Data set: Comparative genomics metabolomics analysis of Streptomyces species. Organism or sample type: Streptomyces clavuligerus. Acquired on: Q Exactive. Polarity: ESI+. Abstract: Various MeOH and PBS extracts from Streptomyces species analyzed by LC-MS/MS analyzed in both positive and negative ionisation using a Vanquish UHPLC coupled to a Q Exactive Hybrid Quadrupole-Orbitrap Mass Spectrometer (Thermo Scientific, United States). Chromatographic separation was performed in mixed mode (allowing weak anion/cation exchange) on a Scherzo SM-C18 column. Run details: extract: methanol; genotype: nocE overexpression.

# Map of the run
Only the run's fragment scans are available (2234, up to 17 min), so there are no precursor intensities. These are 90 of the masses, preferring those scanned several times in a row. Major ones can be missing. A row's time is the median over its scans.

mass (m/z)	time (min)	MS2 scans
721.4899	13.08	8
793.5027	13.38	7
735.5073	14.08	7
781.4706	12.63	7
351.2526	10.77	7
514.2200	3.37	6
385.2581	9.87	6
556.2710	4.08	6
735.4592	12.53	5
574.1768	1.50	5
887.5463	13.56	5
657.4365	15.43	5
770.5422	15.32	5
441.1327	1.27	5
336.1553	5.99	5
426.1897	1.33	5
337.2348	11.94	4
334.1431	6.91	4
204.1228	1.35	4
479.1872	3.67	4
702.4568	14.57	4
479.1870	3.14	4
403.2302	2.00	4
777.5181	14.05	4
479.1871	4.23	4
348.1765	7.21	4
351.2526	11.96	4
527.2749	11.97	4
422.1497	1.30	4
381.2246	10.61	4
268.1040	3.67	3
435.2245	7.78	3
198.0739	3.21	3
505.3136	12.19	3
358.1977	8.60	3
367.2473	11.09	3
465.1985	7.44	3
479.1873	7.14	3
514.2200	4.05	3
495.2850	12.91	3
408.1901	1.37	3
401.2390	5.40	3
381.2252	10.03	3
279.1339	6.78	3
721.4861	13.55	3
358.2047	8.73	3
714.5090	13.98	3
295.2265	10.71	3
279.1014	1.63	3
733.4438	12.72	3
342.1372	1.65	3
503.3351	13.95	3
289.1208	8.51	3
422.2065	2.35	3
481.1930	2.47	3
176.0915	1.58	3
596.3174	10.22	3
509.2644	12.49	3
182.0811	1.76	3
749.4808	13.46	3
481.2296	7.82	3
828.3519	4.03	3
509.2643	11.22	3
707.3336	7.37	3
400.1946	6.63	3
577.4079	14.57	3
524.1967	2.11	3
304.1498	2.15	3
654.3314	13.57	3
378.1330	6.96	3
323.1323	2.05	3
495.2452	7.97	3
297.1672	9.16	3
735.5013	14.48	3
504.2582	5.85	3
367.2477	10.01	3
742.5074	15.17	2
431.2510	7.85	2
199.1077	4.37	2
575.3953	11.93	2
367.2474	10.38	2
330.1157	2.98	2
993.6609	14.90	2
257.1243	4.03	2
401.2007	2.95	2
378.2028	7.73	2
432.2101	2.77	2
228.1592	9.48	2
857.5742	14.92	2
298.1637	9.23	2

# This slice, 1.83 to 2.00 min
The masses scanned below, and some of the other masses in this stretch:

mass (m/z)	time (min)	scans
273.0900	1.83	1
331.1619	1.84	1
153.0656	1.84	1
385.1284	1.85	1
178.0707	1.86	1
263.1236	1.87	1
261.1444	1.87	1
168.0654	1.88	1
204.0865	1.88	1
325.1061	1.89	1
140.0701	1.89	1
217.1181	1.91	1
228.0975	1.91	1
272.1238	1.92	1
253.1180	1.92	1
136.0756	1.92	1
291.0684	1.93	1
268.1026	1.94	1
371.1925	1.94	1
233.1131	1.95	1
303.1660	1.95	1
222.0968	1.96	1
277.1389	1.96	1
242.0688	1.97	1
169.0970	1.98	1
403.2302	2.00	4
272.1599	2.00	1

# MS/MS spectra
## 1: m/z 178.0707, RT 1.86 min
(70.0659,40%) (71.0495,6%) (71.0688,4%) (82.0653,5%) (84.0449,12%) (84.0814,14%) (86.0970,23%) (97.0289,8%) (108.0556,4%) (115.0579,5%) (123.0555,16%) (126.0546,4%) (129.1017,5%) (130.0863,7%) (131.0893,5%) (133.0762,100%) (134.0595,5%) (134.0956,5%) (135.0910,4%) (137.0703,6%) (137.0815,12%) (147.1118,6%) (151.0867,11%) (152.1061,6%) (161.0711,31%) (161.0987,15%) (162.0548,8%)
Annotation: Tentative composition C6H12NO5+. Much of the strong signal is not assigned to this ion.

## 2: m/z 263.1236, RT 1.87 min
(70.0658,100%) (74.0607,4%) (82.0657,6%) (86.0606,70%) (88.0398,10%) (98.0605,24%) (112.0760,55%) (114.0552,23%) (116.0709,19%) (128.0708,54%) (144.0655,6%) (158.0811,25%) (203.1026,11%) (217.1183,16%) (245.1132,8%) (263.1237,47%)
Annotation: C10H19N2O6+; most likely C10H18N2O6 as [M+H]+. No structure assigned. Confidence 0.99.
Fragment ions:
- 70.0658 C4H8N+
- 74.0607 C3H8NO+
- 82.0657 C5H8N+
- 86.0606 C4H8NO+
- 88.0398 C3H6NO2+
- 98.0605 C5H8NO+
- 112.0760 C6H10NO+
- 114.0552 C5H8NO2+
- 116.0709 C5H10NO2+
- 128.0708 C6H10NO2+
- 144.0655 C6H10NO3+
- 158.0811 C7H12NO3+
- 203.1026 C8H15N2O4+
- 217.1183 C9H17N2O4+
- 245.1132 C10H17N2O5+
- 263.1237 C10H19N2O6+ precursor

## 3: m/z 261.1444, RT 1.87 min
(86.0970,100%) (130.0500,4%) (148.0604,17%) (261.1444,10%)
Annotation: Likely Leu-Glu, CC(C)CC(N)C(=O)NC(CCC(=O)O)C(=O)O or a close isomer (C11H20N2O5, [M+H]+). Confidence 0.74.
Fragment ions:
- 86.0970 C5H12N+
- 130.0500 C5H8NO3+
- 148.0604 C5H10NO4+
- 261.1444 C11H21N2O5+ precursor

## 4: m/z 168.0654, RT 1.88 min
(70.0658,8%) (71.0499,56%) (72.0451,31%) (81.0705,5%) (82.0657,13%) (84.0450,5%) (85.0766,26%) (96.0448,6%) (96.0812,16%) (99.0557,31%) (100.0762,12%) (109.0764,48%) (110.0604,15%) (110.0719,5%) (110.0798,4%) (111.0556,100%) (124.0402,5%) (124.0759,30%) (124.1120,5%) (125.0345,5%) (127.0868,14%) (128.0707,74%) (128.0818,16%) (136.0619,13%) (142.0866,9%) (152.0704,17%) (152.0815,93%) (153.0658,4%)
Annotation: Composition C8H10NO3+; not identified further. Much of the strong signal is not assigned to this ion.

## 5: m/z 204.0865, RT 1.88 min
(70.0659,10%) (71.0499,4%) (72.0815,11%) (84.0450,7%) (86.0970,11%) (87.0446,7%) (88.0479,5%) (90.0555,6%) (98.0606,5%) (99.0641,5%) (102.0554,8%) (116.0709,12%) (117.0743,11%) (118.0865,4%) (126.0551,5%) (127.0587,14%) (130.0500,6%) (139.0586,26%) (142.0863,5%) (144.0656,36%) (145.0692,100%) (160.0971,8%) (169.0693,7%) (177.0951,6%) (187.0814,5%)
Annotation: C8H14NO5+; most likely C8H13NO5 as [M+H]+. No structure assigned. Much of the strong signal is not assigned to this ion.

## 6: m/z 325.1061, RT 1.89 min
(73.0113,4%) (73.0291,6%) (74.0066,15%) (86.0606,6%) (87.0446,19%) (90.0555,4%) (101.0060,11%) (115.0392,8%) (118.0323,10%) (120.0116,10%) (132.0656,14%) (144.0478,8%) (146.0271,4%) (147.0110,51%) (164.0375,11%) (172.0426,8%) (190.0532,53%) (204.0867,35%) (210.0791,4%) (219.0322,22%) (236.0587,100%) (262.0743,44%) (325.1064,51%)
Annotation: C11H21N2O7S+; most likely C11H20N2O7S as [M+H]+. No structure assigned. Confidence 0.94.
Fragment ions:
- 73.0113 C3H5S+
- 73.0291 C3H5O2+
- 74.0066 C2H4NS+
- 86.0606 C4H8NO+
- 87.0446 C4H7O2+
- 90.0555 C3H8NO2+
- 101.0060 C4H5OS+
- 115.0392 C5H7O3+
- 118.0323 C4H8NOS+
- 120.0116 C3H6NO2S+
- 132.0656 C5H10NO3+
- 144.0478 C6H10NOS+
- 146.0271 C5H8NO2S+
- 147.0110 C5H7O3S+
- 164.0375 C5H10NO3S+
- 172.0426 C7H10NO2S+
- 190.0532 C7H12NO3S+
- 204.0867 C8H14NO5+
- 210.0791 C7H16NO4S+
- 219.0322 C8H11O5S+
- 236.0587 C8H14NO5S+
- 262.0743 C10H16NO5S+
- 325.1064 C11H21N2O7S+ precursor

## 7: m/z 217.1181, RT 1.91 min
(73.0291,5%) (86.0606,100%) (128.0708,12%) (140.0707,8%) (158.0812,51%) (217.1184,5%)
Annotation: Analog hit: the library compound | CC(O)CNC(CC(N)=O)C(=O)O | [M+H]+ | delta +26.0157 | +C2H2. Ion C9H17N2O4+, neutral C9H16N2O4. The scaffold is a hypothesis.
Fragment ions:
- 86.0606 C4H8NO+
- 128.0708 C6H10NO2+
- 140.0707 C7H10NO2+
- 158.0812 C7H12NO3+
- 217.1184 C9H17N2O4+ precursor

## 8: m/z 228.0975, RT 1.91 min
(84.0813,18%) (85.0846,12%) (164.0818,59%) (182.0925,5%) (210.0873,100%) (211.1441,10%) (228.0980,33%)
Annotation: C9H14N3O4+; most likely C9H13N3O4 as [M+H]+. No structure assigned. Confidence 0.97.
Fragment ions:
- 84.0813 C5H10N+
- 164.0818 C8H10N3O+
- 182.0925 C8H12N3O2+
- 210.0873 C9H12N3O3+
- 228.0980 C9H14N3O4+ precursor

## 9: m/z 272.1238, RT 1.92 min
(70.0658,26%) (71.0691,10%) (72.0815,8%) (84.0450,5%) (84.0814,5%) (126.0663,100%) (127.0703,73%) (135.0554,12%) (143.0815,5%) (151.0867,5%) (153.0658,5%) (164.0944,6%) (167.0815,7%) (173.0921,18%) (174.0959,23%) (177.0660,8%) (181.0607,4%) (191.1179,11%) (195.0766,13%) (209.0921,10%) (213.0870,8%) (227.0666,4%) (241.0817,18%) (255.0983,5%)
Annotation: Tentative composition C11H18N3O5+. This ion alone may not settle the call. Confidence 0.55.
Fragment ions:
- 70.0658 C4H8N+
- 72.0815 C4H10N+
- 84.0450 C4H6NO+
- 84.0814 C5H10N+
- 126.0663 C5H8N3O+
- 135.0554 C7H7N2O+
- 143.0815 C6H11N2O2+
- 151.0867 C8H11N2O+
- 153.0658 C7H9N2O2+
- 167.0815 C8H11N2O2+
- 173.0921 C7H13N2O3+
- 177.0660 C9H9N2O2+
- 181.0607 C8H9N2O3+
- 195.0766 C9H11N2O3+
- 209.0921 C10H13N2O3+
- 213.0870 C9H13N2O4+
- 227.0666 C9H11N2O5+
- 241.0817 C10H13N2O5+
- 255.0983 C11H15N2O5+

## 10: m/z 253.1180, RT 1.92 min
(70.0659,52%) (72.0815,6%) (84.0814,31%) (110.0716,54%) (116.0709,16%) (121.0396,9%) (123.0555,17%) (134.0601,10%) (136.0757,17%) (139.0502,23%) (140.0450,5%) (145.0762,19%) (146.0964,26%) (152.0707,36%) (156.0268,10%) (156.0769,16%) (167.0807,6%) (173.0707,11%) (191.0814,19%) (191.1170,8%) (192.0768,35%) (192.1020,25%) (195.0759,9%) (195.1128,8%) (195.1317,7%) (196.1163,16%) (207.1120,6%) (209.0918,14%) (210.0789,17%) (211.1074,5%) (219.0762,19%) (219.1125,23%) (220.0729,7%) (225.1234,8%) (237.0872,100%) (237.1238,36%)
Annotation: Tentative composition C12H17N2O4+. Confidence 0.81.
Fragment ions:
- 70.0659 C4H8N+
- 72.0815 C4H10N+
- 84.0814 C5H10N+
- 116.0709 C5H10NO2+
- 121.0396 C6H5N2O+
- 123.0555 C6H7N2O+
- 134.0601 C8H8NO+
- 136.0757 C8H10NO+
- 139.0502 C6H7N2O2+
- 145.0762 C9H9N2+
- 146.0964 C10H12N+
- 152.0707 C8H10NO2+
- 173.0707 C10H9N2O+
- 191.0814 C10H11N2O2+
- 192.1020 C11H14NO2+
- 195.0759 C9H11N2O3+
- 195.1128 C10H15N2O2+
- 209.0918 C10H13N2O3+
- 211.1074 C10H15N2O3+
- 219.0762 C11H11N2O3+
- 225.1234 C11H17N2O3+
- 237.0872 C11H13N2O4+

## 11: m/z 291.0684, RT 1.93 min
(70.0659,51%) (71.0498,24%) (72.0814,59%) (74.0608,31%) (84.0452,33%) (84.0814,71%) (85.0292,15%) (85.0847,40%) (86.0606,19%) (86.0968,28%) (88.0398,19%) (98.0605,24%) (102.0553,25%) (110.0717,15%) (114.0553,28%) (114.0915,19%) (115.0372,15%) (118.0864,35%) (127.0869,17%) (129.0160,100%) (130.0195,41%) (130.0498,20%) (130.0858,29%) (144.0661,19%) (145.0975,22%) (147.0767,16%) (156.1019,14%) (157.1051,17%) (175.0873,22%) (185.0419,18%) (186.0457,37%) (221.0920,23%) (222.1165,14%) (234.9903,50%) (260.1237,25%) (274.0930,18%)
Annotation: Precursor loses C6H10O5 to 129.0160, C6H8O6 to 115.0372. Small ions: 130.0498 C5H8NO3+, 127.0869 C6H11N2O+, 114.0553 C5H8NO2+, 102.0553 C4H8NO2+, 88.0398 C3H6NO2+, 86.0968 C5H12N+, 86.0606 C4H8NO+, 84.0814 C5H10N+, 74.0608 C3H8NO+, 72.0814 C4H10N+, 71.0498 C4H7O+, 70.0659 C4H8N+. Often a marker: 86.0968 (leucine or isoleucine immonium), 84.0814 (lysine or pipecolate immonium), 70.0659 (proline immonium); isomers are possible. No confident formula. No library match.

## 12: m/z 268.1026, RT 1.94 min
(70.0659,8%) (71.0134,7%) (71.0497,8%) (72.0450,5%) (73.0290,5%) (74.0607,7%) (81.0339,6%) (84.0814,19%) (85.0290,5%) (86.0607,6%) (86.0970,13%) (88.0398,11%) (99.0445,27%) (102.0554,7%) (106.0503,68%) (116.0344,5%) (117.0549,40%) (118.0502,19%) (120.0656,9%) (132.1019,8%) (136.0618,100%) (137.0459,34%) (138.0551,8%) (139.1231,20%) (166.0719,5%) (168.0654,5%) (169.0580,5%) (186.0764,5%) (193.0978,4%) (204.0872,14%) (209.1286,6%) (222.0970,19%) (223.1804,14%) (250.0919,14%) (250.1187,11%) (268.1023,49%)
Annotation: Tentative composition C10H14N5O4+. Confidence 0.61.
Fragment ions:
- 70.0659 C4H8N+
- 71.0134 C3H3O2+
- 71.0497 C4H7O+
- 72.0450 C3H6NO+
- 73.0290 C3H5O2+
- 74.0607 C3H8NO+
- 81.0339 C5H5O+
- 84.0814 C5H10N+
- 85.0290 C4H5O2+
- 86.0607 C4H8NO+
- 88.0398 C3H6NO2+
- 99.0445 C5H7O2+
- 102.0554 C4H8NO2+
- 106.0503 C3H8NO3+
- 116.0344 C4H6NO3+
- 117.0549 C5H9O3+
- 118.0502 C4H8NO3+
- 120.0656 C4H10NO3+
- 136.0618 C5H6N5+
- 137.0459 C5H5N4O+
- 138.0551 C7H8NO2+
- 166.0719 C6H8N5O+
- 168.0654 C8H10NO3+
- 186.0764 C8H12NO4+
- 268.1023 C10H14N5O4+ precursor
Chance of each structure for C10H13N5O4 [M+H]+:
- Adenosine, Nc1ncnc2c1ncn2C1OC(CO)C(O)C1O: 12%
- other: 88%

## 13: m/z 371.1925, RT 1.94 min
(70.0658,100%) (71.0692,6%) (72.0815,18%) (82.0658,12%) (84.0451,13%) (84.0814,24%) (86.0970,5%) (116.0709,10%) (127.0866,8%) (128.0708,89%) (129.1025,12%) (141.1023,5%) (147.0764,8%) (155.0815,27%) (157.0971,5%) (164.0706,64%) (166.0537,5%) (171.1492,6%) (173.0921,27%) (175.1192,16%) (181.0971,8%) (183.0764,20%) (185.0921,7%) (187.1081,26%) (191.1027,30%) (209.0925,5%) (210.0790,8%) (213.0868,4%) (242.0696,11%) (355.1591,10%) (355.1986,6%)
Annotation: C16H27N4O6+; most likely C16H26N4O6 as [M+H]+. No structure assigned. Confidence 0.77.
Fragment ions:
- 70.0658 C4H8N+
- 72.0815 C4H10N+
- 82.0658 C5H8N+
- 84.0451 C4H6NO+
- 84.0814 C5H10N+
- 86.0970 C5H12N+
- 116.0709 C5H10NO2+
- 127.0866 C6H11N2O+
- 128.0708 C6H10NO2+
- 129.1025 C6H13N2O+
- 141.1023 C7H13N2O+
- 147.0764 C5H11N2O3+
- 155.0815 C7H11N2O2+
- 157.0971 C7H13N2O2+
- 164.0706 C9H10NO2+
- 171.1492 C9H19N2O+
- 173.0921 C7H13N2O3+
- 175.1192 C6H15N4O2+
- 181.0971 C9H13N2O2+
- 183.0764 C8H11N2O3+
- 185.0921 C8H13N2O3+
- 187.1081 C8H15N2O3+
- 191.1027 C7H15N2O4+
- 209.0925 C10H13N2O3+
- 213.0868 C9H13N2O4+
- 242.0696 C13H10N2O3+•

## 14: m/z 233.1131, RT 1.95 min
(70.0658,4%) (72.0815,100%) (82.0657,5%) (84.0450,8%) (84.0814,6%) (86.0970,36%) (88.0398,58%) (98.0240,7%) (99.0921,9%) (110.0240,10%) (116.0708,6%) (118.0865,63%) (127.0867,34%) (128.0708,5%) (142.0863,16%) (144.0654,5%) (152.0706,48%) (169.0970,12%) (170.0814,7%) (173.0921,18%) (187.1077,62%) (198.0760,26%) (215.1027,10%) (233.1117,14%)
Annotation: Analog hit: aspartylleucine | CC(C)CC(NC(=O)C(N)CC(=O)O)C(=O)O | [M+H]+ | delta -14.0157 | -CH2. Likely C9H16N2O5, observed as [M+H]+. Reads as one CH2 fewer (demethylated form or lower homolog). The formula is firmer than the structure.
Fragment ions:
- 70.0658 C4H8N+
- 72.0815 C4H10N+
- 84.0450 C4H6NO+
- 84.0814 C5H10N+
- 86.0970 C5H12N+
- 88.0398 C3H6NO2+
- 98.0240 C4H4NO2+
- 99.0921 C5H11N2+
- 110.0240 C5H4NO2+
- 116.0708 C5H10NO2+
- 118.0865 C5H12NO2+
- 127.0867 C6H11N2O+
- 142.0863 C7H12NO2+
- 152.0706 C8H10NO2+
- 169.0970 C8H13N2O2+
- 170.0814 C8H12NO3+
- 173.0921 C7H13N2O3+
- 187.1077 C8H15N2O3+
- 198.0760 C9H12NO4+
- 215.1027 C9H15N2O4+
- 233.1117 C9H17N2O5+ precursor

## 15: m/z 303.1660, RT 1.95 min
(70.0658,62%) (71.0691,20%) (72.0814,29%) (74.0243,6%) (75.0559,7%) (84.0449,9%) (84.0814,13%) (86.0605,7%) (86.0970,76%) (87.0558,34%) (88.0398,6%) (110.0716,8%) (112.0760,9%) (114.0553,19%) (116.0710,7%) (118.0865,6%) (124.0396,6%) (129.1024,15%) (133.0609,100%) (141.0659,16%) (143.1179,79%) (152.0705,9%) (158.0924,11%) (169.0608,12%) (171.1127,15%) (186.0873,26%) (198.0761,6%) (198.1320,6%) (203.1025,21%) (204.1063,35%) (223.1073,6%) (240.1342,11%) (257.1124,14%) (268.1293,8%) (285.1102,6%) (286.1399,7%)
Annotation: C12H23N4O5+; most likely C12H22N4O5 as [M+H]+. No structure assigned. Confidence 0.99.
Fragment ions:
- 70.0658 C4H8N+
- 72.0814 C4H10N+
- 74.0243 C2H4NO2+
- 75.0559 C2H7N2O+
- 84.0449 C4H6NO+
- 84.0814 C5H10N+
- 86.0605 C4H8NO+
- 86.0970 C5H12N+
- 87.0558 C3H7N2O+
- 88.0398 C3H6NO2+
- 110.0716 C5H8N3+
- 112.0760 C6H10NO+
- 114.0553 C5H8NO2+
- 116.0710 C5H10NO2+
- 118.0865 C5H12NO2+
- 124.0396 C6H6NO2+
- 129.1024 C6H13N2O+
- 133.0609 C4H9N2O3+
- 141.0659 C6H9N2O2+
- 143.1179 C7H15N2O+
- 152.0705 C8H10NO2+
- 158.0924 C6H12N3O2+
- 169.0608 C7H9N2O3+
- 171.1127 C8H15N2O2+
- 186.0873 C7H12N3O3+
- 198.0761 C9H12NO4+
- 203.1025 C8H15N2O4+
- 223.1073 C11H15N2O3+
- 240.1342 C11H18N3O3+
- 268.1293 C12H18N3O4+
- 286.1399 C12H20N3O5+

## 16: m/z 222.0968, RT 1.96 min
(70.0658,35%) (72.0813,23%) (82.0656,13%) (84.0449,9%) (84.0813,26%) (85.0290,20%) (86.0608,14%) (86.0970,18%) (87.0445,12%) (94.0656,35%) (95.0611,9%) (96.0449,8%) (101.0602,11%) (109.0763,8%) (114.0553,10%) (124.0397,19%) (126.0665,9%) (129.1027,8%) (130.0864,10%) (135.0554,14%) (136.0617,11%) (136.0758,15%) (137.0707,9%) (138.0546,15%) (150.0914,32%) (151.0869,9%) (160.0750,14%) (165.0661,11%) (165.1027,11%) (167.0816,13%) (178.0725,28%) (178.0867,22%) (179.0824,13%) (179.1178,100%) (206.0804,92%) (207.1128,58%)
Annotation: Tentative composition C8H16NO6+. This ion alone may not settle the call.

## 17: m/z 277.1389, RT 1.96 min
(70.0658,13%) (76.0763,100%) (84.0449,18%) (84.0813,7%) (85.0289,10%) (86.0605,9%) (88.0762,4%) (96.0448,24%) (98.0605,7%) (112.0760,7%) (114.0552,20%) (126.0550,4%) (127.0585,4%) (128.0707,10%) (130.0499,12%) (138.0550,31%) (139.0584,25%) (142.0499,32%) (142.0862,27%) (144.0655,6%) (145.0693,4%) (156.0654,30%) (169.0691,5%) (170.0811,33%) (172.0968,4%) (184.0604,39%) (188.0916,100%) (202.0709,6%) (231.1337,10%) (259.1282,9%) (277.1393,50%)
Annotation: C11H21N2O6+; most likely C11H20N2O6 as [M+H]+. No structure assigned. Confidence 0.97. Likely class: Carboxylic acids and derivatives.
Fragment ions:
- 70.0658 C4H8N+
- 76.0763 C3H10NO+
- 84.0449 C4H6NO+
- 84.0813 C5H10N+
- 85.0289 C4H5O2+
- 86.0605 C4H8NO+
- 88.0762 C4H10NO+
- 96.0448 C5H6NO+
- 98.0605 C5H8NO+
- 112.0760 C6H10NO+
- 114.0552 C5H8NO2+
- 126.0550 C6H8NO2+
- 128.0707 C6H10NO2+
- 130.0499 C5H8NO3+
- 138.0550 C7H8NO2+
- 142.0499 C6H8NO3+
- 142.0862 C7H12NO2+
- 144.0655 C6H10NO3+
- 156.0654 C7H10NO3+
- 170.0811 C8H12NO3+
- 172.0968 C8H14NO3+
- 184.0604 C8H10NO4+
- 188.0916 C8H14NO4+
- 202.0709 C8H12NO5+
- 231.1337 C10H19N2O4+
- 277.1393 C11H21N2O6+ precursor

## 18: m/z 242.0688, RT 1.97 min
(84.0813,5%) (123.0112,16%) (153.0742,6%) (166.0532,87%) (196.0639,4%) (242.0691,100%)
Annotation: C7H16NO6S+; most likely C7H15NO6S as [M+H]+. No structure assigned. Confidence 0.92.
Fragment ions:
- 84.0813 C5H10N+
- 123.0112 C3H7O3S+
- 166.0532 C5H12NO3S+
- 196.0639 C6H14NO4S+
- 242.0691 C7H16NO6S+ precursor

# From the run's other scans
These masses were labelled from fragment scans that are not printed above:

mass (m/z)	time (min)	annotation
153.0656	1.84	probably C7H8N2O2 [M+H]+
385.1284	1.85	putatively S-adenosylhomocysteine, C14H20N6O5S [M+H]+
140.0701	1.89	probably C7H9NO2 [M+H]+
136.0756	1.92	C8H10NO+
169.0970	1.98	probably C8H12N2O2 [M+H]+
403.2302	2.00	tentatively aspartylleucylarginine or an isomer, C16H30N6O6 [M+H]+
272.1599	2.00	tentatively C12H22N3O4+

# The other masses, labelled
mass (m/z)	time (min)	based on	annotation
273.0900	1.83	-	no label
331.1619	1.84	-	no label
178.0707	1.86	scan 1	tentatively C6H12NO5+ (the spectrum may be mixed)
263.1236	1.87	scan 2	probably C10H18N2O6 [M+H]+
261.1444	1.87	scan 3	likely Leu-Glu or an isomer, C11H20N2O5 [M+H]+
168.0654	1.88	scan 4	probably C8H10NO3+ (the spectrum may be mixed)
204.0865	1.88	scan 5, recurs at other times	probably C8H13NO5 [M+H]+ (the spectrum may be mixed) (perhaps background, or a peak's tail)
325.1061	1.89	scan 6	probably C11H20N2O7S [M+H]+
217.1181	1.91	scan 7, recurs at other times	probably C9H16N2O4 [M+H]+ (perhaps background, or a peak's tail)
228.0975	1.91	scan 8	probably C9H13N3O4 [M+H]+
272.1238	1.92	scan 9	tentatively C11H18N3O5+
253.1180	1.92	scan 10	tentatively C12H17N2O4+
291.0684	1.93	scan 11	no label
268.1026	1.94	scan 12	tentatively C10H14N5O4+
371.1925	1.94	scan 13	probably C16H26N4O6 [M+H]+
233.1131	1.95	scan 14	probably C9H16N2O5 [M+H]+
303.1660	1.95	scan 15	probably C12H22N4O5 [M+H]+
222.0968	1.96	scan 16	tentatively C8H16NO6+
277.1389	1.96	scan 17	probably C11H20N2O6 [M+H]+
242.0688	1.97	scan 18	probably C7H15NO6S [M+H]+